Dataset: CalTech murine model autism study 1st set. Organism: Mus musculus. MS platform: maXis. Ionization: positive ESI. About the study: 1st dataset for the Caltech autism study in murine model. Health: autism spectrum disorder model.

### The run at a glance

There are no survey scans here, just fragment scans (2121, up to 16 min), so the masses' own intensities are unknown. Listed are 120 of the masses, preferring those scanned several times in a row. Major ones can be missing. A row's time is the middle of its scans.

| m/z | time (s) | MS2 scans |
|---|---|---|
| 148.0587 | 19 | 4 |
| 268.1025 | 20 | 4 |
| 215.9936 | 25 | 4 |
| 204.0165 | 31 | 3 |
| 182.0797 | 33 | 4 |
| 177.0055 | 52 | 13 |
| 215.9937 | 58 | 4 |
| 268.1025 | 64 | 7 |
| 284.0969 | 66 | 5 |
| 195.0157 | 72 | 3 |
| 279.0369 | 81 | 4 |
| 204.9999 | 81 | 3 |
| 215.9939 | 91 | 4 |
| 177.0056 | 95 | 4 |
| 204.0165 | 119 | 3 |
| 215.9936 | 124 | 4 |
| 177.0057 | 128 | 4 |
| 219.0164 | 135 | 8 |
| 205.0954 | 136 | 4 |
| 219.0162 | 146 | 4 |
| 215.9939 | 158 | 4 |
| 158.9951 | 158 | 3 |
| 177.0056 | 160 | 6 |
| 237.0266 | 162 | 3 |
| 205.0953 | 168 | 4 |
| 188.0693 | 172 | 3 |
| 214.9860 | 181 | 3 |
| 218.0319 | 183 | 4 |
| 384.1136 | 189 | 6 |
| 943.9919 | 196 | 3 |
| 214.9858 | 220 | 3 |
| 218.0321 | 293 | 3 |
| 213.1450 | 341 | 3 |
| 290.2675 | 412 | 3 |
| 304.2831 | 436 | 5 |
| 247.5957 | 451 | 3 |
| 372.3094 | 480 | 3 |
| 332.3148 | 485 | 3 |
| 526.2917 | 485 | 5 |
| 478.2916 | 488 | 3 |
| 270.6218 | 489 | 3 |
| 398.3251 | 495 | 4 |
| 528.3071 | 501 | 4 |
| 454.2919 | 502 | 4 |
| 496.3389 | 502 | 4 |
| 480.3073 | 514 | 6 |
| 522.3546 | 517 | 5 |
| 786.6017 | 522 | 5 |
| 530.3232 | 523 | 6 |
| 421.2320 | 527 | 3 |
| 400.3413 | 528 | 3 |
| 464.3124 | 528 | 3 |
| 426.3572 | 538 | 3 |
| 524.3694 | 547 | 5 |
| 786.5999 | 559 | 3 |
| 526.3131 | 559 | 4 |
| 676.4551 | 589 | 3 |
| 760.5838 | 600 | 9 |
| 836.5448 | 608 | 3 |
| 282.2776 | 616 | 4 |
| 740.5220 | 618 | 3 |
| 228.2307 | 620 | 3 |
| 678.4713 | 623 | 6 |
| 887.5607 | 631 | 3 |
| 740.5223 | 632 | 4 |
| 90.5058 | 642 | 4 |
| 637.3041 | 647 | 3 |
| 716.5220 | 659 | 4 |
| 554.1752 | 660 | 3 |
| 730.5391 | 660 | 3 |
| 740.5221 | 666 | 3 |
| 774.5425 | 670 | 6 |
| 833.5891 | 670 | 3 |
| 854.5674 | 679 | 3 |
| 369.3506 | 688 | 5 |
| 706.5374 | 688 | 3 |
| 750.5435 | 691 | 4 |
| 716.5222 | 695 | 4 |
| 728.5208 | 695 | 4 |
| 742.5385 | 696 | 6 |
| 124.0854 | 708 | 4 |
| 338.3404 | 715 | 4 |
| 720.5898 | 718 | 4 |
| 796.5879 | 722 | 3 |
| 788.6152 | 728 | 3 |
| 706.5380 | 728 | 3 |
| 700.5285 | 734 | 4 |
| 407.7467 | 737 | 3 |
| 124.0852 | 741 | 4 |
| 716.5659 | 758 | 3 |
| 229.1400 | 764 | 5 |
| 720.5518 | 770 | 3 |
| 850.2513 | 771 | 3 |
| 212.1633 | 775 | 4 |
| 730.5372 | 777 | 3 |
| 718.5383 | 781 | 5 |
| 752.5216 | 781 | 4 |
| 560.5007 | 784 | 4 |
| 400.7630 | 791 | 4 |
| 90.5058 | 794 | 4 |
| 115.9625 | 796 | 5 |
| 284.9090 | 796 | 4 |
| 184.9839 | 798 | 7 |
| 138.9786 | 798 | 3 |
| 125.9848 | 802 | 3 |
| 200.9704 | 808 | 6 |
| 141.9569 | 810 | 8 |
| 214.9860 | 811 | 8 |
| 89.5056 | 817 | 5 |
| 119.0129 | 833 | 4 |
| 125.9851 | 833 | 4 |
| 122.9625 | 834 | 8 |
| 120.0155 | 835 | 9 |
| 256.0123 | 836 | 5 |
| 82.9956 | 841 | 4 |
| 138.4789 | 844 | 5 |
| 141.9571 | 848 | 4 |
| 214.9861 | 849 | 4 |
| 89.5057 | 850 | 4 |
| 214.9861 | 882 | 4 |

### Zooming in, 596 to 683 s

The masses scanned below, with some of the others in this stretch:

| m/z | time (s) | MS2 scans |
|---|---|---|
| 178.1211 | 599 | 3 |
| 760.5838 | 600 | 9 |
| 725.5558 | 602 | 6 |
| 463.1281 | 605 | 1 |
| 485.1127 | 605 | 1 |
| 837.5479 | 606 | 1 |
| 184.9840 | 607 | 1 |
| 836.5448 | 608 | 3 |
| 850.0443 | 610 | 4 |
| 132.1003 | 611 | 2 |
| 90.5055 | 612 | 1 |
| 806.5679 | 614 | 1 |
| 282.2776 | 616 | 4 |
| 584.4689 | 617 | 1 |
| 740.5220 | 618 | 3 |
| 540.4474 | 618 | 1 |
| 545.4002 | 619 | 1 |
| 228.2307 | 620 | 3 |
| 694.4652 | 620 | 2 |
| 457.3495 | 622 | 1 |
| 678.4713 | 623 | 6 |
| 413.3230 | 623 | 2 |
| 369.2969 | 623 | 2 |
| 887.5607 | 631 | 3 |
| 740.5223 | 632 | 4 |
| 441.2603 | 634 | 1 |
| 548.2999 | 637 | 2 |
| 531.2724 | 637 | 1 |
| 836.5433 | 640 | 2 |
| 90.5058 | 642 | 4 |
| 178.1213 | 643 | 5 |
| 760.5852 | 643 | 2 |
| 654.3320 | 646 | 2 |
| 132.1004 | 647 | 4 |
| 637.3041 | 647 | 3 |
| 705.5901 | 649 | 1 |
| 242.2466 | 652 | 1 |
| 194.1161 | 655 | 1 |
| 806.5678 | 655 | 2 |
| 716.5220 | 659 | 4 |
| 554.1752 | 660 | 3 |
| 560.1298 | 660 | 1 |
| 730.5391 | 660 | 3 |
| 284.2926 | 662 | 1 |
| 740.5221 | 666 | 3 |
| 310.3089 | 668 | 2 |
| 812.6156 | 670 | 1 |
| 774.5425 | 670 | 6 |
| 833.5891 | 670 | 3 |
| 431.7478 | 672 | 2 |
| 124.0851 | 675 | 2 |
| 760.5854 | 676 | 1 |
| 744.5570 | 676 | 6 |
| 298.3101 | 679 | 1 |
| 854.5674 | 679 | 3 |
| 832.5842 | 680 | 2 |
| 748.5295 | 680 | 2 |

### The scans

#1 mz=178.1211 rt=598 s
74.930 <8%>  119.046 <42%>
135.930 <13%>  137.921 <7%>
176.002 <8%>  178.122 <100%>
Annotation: Ion formula C11H16NO+; adduct and structure open. This scan alone may not settle the call.

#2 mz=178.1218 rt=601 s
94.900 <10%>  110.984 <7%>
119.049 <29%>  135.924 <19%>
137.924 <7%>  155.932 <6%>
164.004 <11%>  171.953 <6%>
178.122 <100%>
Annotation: Best ion formula, uncertain: C11H16NO+.

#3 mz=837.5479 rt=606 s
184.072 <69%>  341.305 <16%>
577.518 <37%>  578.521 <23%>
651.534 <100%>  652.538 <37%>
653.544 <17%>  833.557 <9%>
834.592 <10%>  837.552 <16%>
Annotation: Likely the lipid PS 40:6 (C46H78NO10P, [M+H]+). The selected precursor is its M+1 isotope peak. (p = 0.89)

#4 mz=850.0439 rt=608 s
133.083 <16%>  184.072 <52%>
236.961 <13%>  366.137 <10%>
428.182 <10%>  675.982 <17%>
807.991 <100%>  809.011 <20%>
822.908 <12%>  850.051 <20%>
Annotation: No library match. No formula scored well. Mass differences fit C3H6 to 807.991.

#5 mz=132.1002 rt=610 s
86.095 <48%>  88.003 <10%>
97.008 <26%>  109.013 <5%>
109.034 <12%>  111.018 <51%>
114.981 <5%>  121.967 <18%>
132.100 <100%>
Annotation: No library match. No formula scored well. Mass differences fit CH2O2 to 86.095.

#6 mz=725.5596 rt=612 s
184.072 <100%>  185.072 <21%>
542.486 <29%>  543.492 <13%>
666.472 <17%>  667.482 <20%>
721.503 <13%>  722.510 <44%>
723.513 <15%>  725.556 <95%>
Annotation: Likely the lipid SM 36:4;O2 (C41H77N2O6P, [M+H]+). (p = 0.74).
Peak assignments: m/z 725.556 precursor | m/z 667.482 C37H68N2O6P+ (C4H10 lost) | m/z 184.072 C5H15NO4P+

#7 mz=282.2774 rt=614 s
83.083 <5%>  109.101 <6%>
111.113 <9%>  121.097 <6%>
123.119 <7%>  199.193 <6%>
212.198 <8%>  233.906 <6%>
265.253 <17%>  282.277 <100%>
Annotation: Best ion formula, uncertain: C18H36NO+.

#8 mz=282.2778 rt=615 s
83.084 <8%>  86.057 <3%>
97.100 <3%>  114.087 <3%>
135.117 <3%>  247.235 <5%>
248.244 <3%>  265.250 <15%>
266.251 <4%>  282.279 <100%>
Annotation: Ion C18H36NO+, likely [M+H]+ of C18H35NO; structure open. (p = 0.74).
Peak assignments: m/z 282.279 precursor | m/z 265.250 C18H33O+ (NH3 lost) | m/z 135.117 C10H15+ | m/z 97.100 C7H13+ | m/z 83.084 C6H11+

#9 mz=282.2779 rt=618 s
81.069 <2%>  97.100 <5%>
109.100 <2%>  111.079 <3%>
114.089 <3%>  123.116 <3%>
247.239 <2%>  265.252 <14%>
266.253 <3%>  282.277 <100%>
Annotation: Likely the lipid FA 18:1 amide (C18H35NO, [M+H]+). (p = 0.74).
Peak assignments: m/z 282.277 precursor | m/z 265.252 C18H33O+ (NH3 lost) | m/z 123.116 C9H15+ | m/z 111.079 C7H11O+ | m/z 109.100 C8H13+ | m/z 97.100 C7H13+ | m/z 81.069 C6H9+

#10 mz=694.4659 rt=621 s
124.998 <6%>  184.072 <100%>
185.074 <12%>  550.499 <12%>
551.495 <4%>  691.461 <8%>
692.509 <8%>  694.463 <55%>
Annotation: Best ion formula, uncertain: C35H69NO10P+. This scan alone may not settle the call. (p = 0.77).
Ranked candidates for C35H69NO10P [M]+: CCCCCCCCCCCC(=O)OC1C(COP(=O)(O)OCC[N+](C)(C)C)OC(OC)C1OC(=O)CCCCCCCCCCC: 11% | something else: 89%
Peak assignments: m/z 694.463 precursor | m/z 184.072 C5H15NO4P+

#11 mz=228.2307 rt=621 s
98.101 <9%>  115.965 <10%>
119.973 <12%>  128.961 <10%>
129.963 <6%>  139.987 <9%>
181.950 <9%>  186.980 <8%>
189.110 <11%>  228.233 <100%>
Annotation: Best ion formula, uncertain: C14H30NO+. Possibly formed in the source.

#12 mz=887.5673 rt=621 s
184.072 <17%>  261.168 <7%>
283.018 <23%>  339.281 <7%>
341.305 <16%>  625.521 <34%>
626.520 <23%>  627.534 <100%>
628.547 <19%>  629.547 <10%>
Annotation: Likely the lipid PI 38:4 (C47H83O13P, [M+H]+). (p = 0.74).
Peak assignments: m/z 629.547 C41H73O4+ | m/z 627.534 C41H71O4+ | m/z 625.521 C41H69O4+ | m/z 341.305 C21H41O3+ | m/z 283.018 C8H12O9P+ | m/z 261.168 C13H25O5+

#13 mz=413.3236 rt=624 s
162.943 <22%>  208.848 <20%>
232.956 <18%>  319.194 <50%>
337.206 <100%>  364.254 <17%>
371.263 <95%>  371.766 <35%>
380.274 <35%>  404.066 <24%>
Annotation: Best ion formula, uncertain: C22H46NaO5+. This ion alone may not settle the call. Much of the strong signal is not assigned to this ion.

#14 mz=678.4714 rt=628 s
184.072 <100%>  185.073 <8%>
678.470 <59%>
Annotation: Ion C35H69NO9P+, likely [M+H]+ of C35H68NO9P; structure open. (p = 0.74). Likely class: Glycerophospholipids. This scan alone may not settle the call.
Peak assignments: m/z 678.470 precursor | m/z 184.072 C5H15NO4P+

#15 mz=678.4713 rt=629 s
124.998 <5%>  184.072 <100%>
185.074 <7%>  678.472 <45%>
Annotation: Ion formula C35H69NO9P+; adduct and structure open. (p = 0.96). Likely class: Glycerophospholipids. This scan alone may not settle the call.
Peak assignments: m/z 678.472 precursor | m/z 184.072 C5H15NO4P+

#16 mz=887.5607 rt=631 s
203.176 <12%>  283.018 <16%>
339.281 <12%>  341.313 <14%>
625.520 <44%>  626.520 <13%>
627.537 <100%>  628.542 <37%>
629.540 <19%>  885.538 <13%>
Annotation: Best ion formula, uncertain: C47H84O13P+.

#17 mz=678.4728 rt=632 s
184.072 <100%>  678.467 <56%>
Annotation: Best ion formula, uncertain: C35H69NO9P+. (p = 0.90). Likely class: Glycerophospholipids. This scan alone may not settle the call.
Peak assignments: m/z 678.467 precursor | m/z 184.072 C5H15NO4P+

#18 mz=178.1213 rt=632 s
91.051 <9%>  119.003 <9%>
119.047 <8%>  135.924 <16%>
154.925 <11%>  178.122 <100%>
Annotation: Ion formula C11H16NO+; adduct and structure open. This scan alone may not settle the call.

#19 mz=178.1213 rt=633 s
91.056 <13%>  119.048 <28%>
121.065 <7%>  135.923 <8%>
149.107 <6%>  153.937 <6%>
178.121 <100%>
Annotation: Best ion formula, uncertain: C11H16NO+. This scan alone may not settle the call. (p = 0.89).
Peak assignments: m/z 178.121 precursor | m/z 121.065 C8H9O+ (C3H7N lost) | m/z 119.048 C8H7O+ (C3H9N lost)

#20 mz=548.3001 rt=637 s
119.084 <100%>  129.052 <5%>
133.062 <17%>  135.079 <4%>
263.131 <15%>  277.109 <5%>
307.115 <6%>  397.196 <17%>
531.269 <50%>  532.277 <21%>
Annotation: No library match. Ranked ion formulas (unconfirmed): C28H47NNaO6S+, score 0.10.

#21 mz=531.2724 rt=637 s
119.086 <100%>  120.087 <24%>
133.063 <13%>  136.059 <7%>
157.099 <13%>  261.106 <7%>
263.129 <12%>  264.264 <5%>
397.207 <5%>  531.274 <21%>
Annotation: Best ion formula, uncertain: C33H39O6+. This ion alone may not settle the call. (p = 0.85).
Peak assignments: m/z 531.274 precursor | m/z 119.086 C9H11+

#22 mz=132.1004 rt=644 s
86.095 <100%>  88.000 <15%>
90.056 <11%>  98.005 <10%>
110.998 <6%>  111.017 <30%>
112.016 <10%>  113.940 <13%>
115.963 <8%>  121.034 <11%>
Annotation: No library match. No formula scored well. Mass differences fit CH2O2 to 86.095.

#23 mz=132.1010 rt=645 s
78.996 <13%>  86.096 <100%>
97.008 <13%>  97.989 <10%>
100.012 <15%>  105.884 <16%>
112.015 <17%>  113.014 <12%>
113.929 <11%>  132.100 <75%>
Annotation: Ion C6H14NO2+, likely [M+H]+ of C6H13NO2; structure open.

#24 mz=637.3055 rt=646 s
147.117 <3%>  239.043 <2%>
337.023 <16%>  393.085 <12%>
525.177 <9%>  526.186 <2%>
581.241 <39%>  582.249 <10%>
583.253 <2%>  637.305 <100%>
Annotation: Best ion formula, uncertain: C33H51O8P2+. (p = 0.58).
Ranked candidates for C33H50O8P2 [M+H]+: CC(C)(C)c1ccc(OP2(=O)OCC3(CO2)COP(=O)(Oc2ccc(C(C)(C)C)cc2C(C)(C)C)OC3)c(C(C)(C)C)c1: 42% | something else: 58%
Peak assignments: m/z 637.305 precursor | m/z 582.249 C29H44O8P2+• | m/z 581.241 C29H43O8P2+ (C4H8 lost) | m/z 525.177 C25H35O8P2+ | m/z 393.085 C15H23O8P2+ | m/z 239.043 C4H17O7P2+ | m/z 147.117 C11H15+

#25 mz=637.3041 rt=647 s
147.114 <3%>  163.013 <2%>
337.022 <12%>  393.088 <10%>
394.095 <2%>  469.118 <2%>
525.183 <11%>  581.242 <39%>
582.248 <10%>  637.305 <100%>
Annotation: Best ion formula, uncertain: C33H51O8P2+. (p = 0.58).
Ranked candidates for C33H50O8P2 [M+H]+: CC(C)(C)c1ccc(OP2(=O)OCC3(CO2)COP(=O)(Oc2ccc(C(C)(C)C)cc2C(C)(C)C)OC3)c(C(C)(C)C)c1: 41% | something else: 59%
Peak assignments: m/z 637.305 precursor | m/z 581.242 C29H43O8P2+ (C4H8 lost) | m/z 469.118 C21H27O8P2+ | m/z 393.088 C15H23O8P2+ | m/z 337.022 C11H15O8P2+

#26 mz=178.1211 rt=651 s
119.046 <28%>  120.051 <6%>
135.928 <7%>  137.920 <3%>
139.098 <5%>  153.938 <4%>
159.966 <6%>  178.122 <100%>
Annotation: Best ion formula, uncertain: C11H16NO+. This scan alone may not settle the call.

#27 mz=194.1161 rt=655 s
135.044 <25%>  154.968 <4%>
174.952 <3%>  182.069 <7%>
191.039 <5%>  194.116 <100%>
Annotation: Best ion formula, uncertain: C11H16NO2+. This scan alone may not settle the call. (p = 0.90).
Peak assignments: m/z 194.116 precursor | m/z 135.044 C8H7O2+ (C3H9N lost)

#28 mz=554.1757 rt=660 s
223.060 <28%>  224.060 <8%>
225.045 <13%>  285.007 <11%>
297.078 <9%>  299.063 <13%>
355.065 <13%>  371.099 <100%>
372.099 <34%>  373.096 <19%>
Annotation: Likely siloxane background ion. (p = 0.95)

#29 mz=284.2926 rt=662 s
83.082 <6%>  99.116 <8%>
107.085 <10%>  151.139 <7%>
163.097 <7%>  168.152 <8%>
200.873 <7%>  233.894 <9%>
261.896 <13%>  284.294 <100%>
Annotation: Best ion formula, uncertain: C18H38NO+. This scan alone may not settle the call.

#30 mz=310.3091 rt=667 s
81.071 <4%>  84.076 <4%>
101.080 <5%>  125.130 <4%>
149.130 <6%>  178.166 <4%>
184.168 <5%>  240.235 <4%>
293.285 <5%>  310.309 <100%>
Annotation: Best ion formula, uncertain: C20H40NO+.

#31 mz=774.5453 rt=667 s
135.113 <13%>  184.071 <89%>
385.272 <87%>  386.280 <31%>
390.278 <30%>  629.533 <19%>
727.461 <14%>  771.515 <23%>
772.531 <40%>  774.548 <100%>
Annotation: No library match. No formula scored well.

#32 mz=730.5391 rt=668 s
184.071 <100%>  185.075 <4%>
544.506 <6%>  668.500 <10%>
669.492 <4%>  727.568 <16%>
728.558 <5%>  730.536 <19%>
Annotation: Ion C40H77NO8P+, likely [M+H]+ of C40H76NO8P; structure open. (p = 0.82). Likely class: Glycerophospholipids.
Peak assignments: m/z 730.536 precursor | m/z 668.500 C38H71NO6P+ (C2H6O2 lost) | m/z 544.506 C36H66NO2+

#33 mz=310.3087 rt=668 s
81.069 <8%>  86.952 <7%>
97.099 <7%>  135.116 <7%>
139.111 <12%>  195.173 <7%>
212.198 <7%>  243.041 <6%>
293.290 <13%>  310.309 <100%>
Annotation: Best ion formula, uncertain: C20H40NO+. This scan alone may not settle the call.

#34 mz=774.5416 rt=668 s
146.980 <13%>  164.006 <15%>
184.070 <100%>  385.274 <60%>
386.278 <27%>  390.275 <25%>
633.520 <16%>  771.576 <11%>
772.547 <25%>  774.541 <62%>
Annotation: Best ion formula, uncertain: C45H77NO7P+.

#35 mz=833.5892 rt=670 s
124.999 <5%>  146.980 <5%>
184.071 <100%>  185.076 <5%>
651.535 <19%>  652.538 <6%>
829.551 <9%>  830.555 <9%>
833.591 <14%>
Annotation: Likely the lipid PC 40:7 (C48H82NO8P, [M+H]+). The selected precursor is its M+1 isotope peak. (p = 0.89)

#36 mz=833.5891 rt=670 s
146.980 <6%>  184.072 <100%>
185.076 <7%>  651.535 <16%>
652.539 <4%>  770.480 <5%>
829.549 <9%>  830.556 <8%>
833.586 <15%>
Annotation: Likely the lipid PC 40:7 (C48H82NO8P, [M+H]+). The selected precursor is its M+1 isotope peak. (p = 0.88)

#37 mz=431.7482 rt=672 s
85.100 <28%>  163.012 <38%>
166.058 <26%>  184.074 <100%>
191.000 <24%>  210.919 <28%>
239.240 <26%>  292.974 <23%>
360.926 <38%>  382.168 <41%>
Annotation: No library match. No formula scored well.

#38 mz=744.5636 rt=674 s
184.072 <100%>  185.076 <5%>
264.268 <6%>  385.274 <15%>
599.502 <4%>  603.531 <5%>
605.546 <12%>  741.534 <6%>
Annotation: Tentatively the lipid SM 35:4;O3 (C40H75N2O7P, [M+NH4]+). (p = 0.58).
Peak assignments: m/z 264.268 C18H34N+

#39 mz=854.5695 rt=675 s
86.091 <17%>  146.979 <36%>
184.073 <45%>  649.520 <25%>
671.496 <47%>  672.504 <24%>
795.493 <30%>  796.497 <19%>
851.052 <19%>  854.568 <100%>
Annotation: Ion formula C48H82NNaO8P+; adduct and structure open. (p = 0.95). Likely class: Glycerophospholipids. This scan alone may not settle the call.
Peak assignments: m/z 854.568 precursor | m/z 796.497 C45H74NaO8P+• | m/z 795.493 C45H73NaO8P+ (C3H9N lost)

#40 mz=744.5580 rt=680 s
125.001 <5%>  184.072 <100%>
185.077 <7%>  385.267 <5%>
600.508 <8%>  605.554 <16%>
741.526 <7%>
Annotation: Ion C41H79NO8P+, likely [M+H]+ of C41H78NO8P; structure open. (p = 0.74). Likely class: Glycerophospholipids.
Peak assignments: m/z 600.508 C35H71NO4P+ | m/z 184.072 C5H15NO4P+

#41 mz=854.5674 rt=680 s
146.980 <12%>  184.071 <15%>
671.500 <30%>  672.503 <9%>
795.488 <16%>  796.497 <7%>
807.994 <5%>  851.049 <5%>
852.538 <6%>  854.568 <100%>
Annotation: Ion C48H82NNaO8P+, likely [M+Na]+ of C48H82NO8P; structure open. (p = 0.71). Likely class: Glycerophospholipids.
Peak assignments: m/z 854.568 precursor | m/z 796.497 C45H74NaO8P+• | m/z 795.488 C45H73NaO8P+ (C3H9N lost)

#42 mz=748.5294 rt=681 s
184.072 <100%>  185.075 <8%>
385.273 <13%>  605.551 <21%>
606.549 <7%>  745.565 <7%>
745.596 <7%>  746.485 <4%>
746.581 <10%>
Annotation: Best ion formula, uncertain: C43H75NO7P+. (p = 0.58). Likely class: Glycerophospholipids.
Peak assignments: m/z 184.072 C5H15NO4P+

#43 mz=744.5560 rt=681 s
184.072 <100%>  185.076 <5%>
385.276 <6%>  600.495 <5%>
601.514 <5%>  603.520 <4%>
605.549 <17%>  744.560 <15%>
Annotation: Best ion formula, uncertain: C41H79NO8P+. (p = 0.90). Likely class: Glycerophospholipids. This scan alone may not settle the call.
Peak assignments: m/z 605.549 C39H73O4+ | m/z 601.514 C39H69O4+ | m/z 600.495 C38H66NO4+ | m/z 184.072 C5H15NO4P+

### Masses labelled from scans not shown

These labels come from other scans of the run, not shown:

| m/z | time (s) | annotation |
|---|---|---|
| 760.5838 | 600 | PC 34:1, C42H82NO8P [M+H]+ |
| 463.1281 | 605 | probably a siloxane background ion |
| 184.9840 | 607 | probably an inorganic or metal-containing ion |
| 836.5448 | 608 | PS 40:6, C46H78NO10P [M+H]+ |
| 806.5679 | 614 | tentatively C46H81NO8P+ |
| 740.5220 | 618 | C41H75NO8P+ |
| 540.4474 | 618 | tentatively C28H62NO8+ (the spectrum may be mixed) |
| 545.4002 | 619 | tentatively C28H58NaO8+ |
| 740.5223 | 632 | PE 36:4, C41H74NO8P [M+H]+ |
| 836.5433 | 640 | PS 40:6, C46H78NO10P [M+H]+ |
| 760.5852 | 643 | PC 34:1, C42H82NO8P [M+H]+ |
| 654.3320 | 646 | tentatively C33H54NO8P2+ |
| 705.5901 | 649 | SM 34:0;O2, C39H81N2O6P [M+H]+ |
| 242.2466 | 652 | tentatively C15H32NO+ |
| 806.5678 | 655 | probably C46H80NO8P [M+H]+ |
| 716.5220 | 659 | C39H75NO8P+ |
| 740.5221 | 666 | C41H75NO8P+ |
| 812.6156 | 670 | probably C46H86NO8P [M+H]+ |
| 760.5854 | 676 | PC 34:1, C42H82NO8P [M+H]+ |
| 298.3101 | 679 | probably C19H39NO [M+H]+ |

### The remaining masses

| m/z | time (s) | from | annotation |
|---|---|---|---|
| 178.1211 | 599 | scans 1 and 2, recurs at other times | probably C11H16NO+ (perhaps background, or a peak's tail) |
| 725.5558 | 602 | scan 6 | likely SM 36:4;O2, C41H77N2O6P [M+H]+ |
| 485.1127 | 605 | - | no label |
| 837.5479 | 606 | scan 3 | perhaps an isotope peak of C46H79NO10P+ |
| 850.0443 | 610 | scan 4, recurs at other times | no label (perhaps background, or a peak's tail) |
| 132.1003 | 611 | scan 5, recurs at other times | no label (perhaps background, or a peak's tail) |
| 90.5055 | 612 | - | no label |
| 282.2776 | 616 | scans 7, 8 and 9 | likely FA 18:1 amide, C18H35NO [M+H]+, usually a lab contaminant |
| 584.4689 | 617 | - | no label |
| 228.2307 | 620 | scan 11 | tentatively C14H30NO+ |
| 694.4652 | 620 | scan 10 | tentatively C35H69NO10P+ |
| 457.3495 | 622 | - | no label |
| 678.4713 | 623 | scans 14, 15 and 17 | probably C35H68NO9P [M+H]+ |
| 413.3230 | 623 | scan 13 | tentatively C22H46NaO5+ (the spectrum may be mixed) |
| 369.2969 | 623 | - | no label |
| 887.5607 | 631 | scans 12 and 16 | likely PI 38:4, C47H83O13P [M+H]+ |
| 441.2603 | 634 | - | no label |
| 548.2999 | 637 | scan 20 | no label |
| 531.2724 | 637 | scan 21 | tentatively C33H39O6+ |
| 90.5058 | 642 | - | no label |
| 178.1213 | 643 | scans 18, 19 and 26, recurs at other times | probably C11H16NO+ (perhaps background, or a peak's tail) |
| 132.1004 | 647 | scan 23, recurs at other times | probably C6H13NO2 [M+H]+ (perhaps background, or a peak's tail) |
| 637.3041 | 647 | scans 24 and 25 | tentatively C33H51O8P2+ |
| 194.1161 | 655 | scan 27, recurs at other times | tentatively C11H16NO2+ (perhaps background, or a peak's tail) |
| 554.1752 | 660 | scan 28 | probably a siloxane background ion |
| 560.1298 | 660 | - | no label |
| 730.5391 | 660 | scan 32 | probably C40H76NO8P [M+H]+ |
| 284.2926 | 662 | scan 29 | tentatively C18H38NO+ |
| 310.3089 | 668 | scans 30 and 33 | tentatively C20H40NO+ |
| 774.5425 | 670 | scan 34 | tentatively C45H77NO7P+ |
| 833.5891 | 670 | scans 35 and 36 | perhaps an isotope peak of C48H83NO8P+ |
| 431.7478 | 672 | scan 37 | no label |
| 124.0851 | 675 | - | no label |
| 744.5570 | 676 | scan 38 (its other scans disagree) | tentatively SM 35:4;O3, C40H75N2O7P [M+NH4]+ |
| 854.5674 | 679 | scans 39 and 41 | probably C48H82NO8P [M+Na]+ |
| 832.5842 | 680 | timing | probably [M+H]+ of the molecule that gives 854.5674 (C48H82NO8P) |
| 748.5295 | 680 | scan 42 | tentatively C43H75NO7P+ |

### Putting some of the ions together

- At 679 s, 2 masses probably come from one molecule, C48H82NO8P: 854.5674 [M+Na]+ and 832.5842 [M+H]+.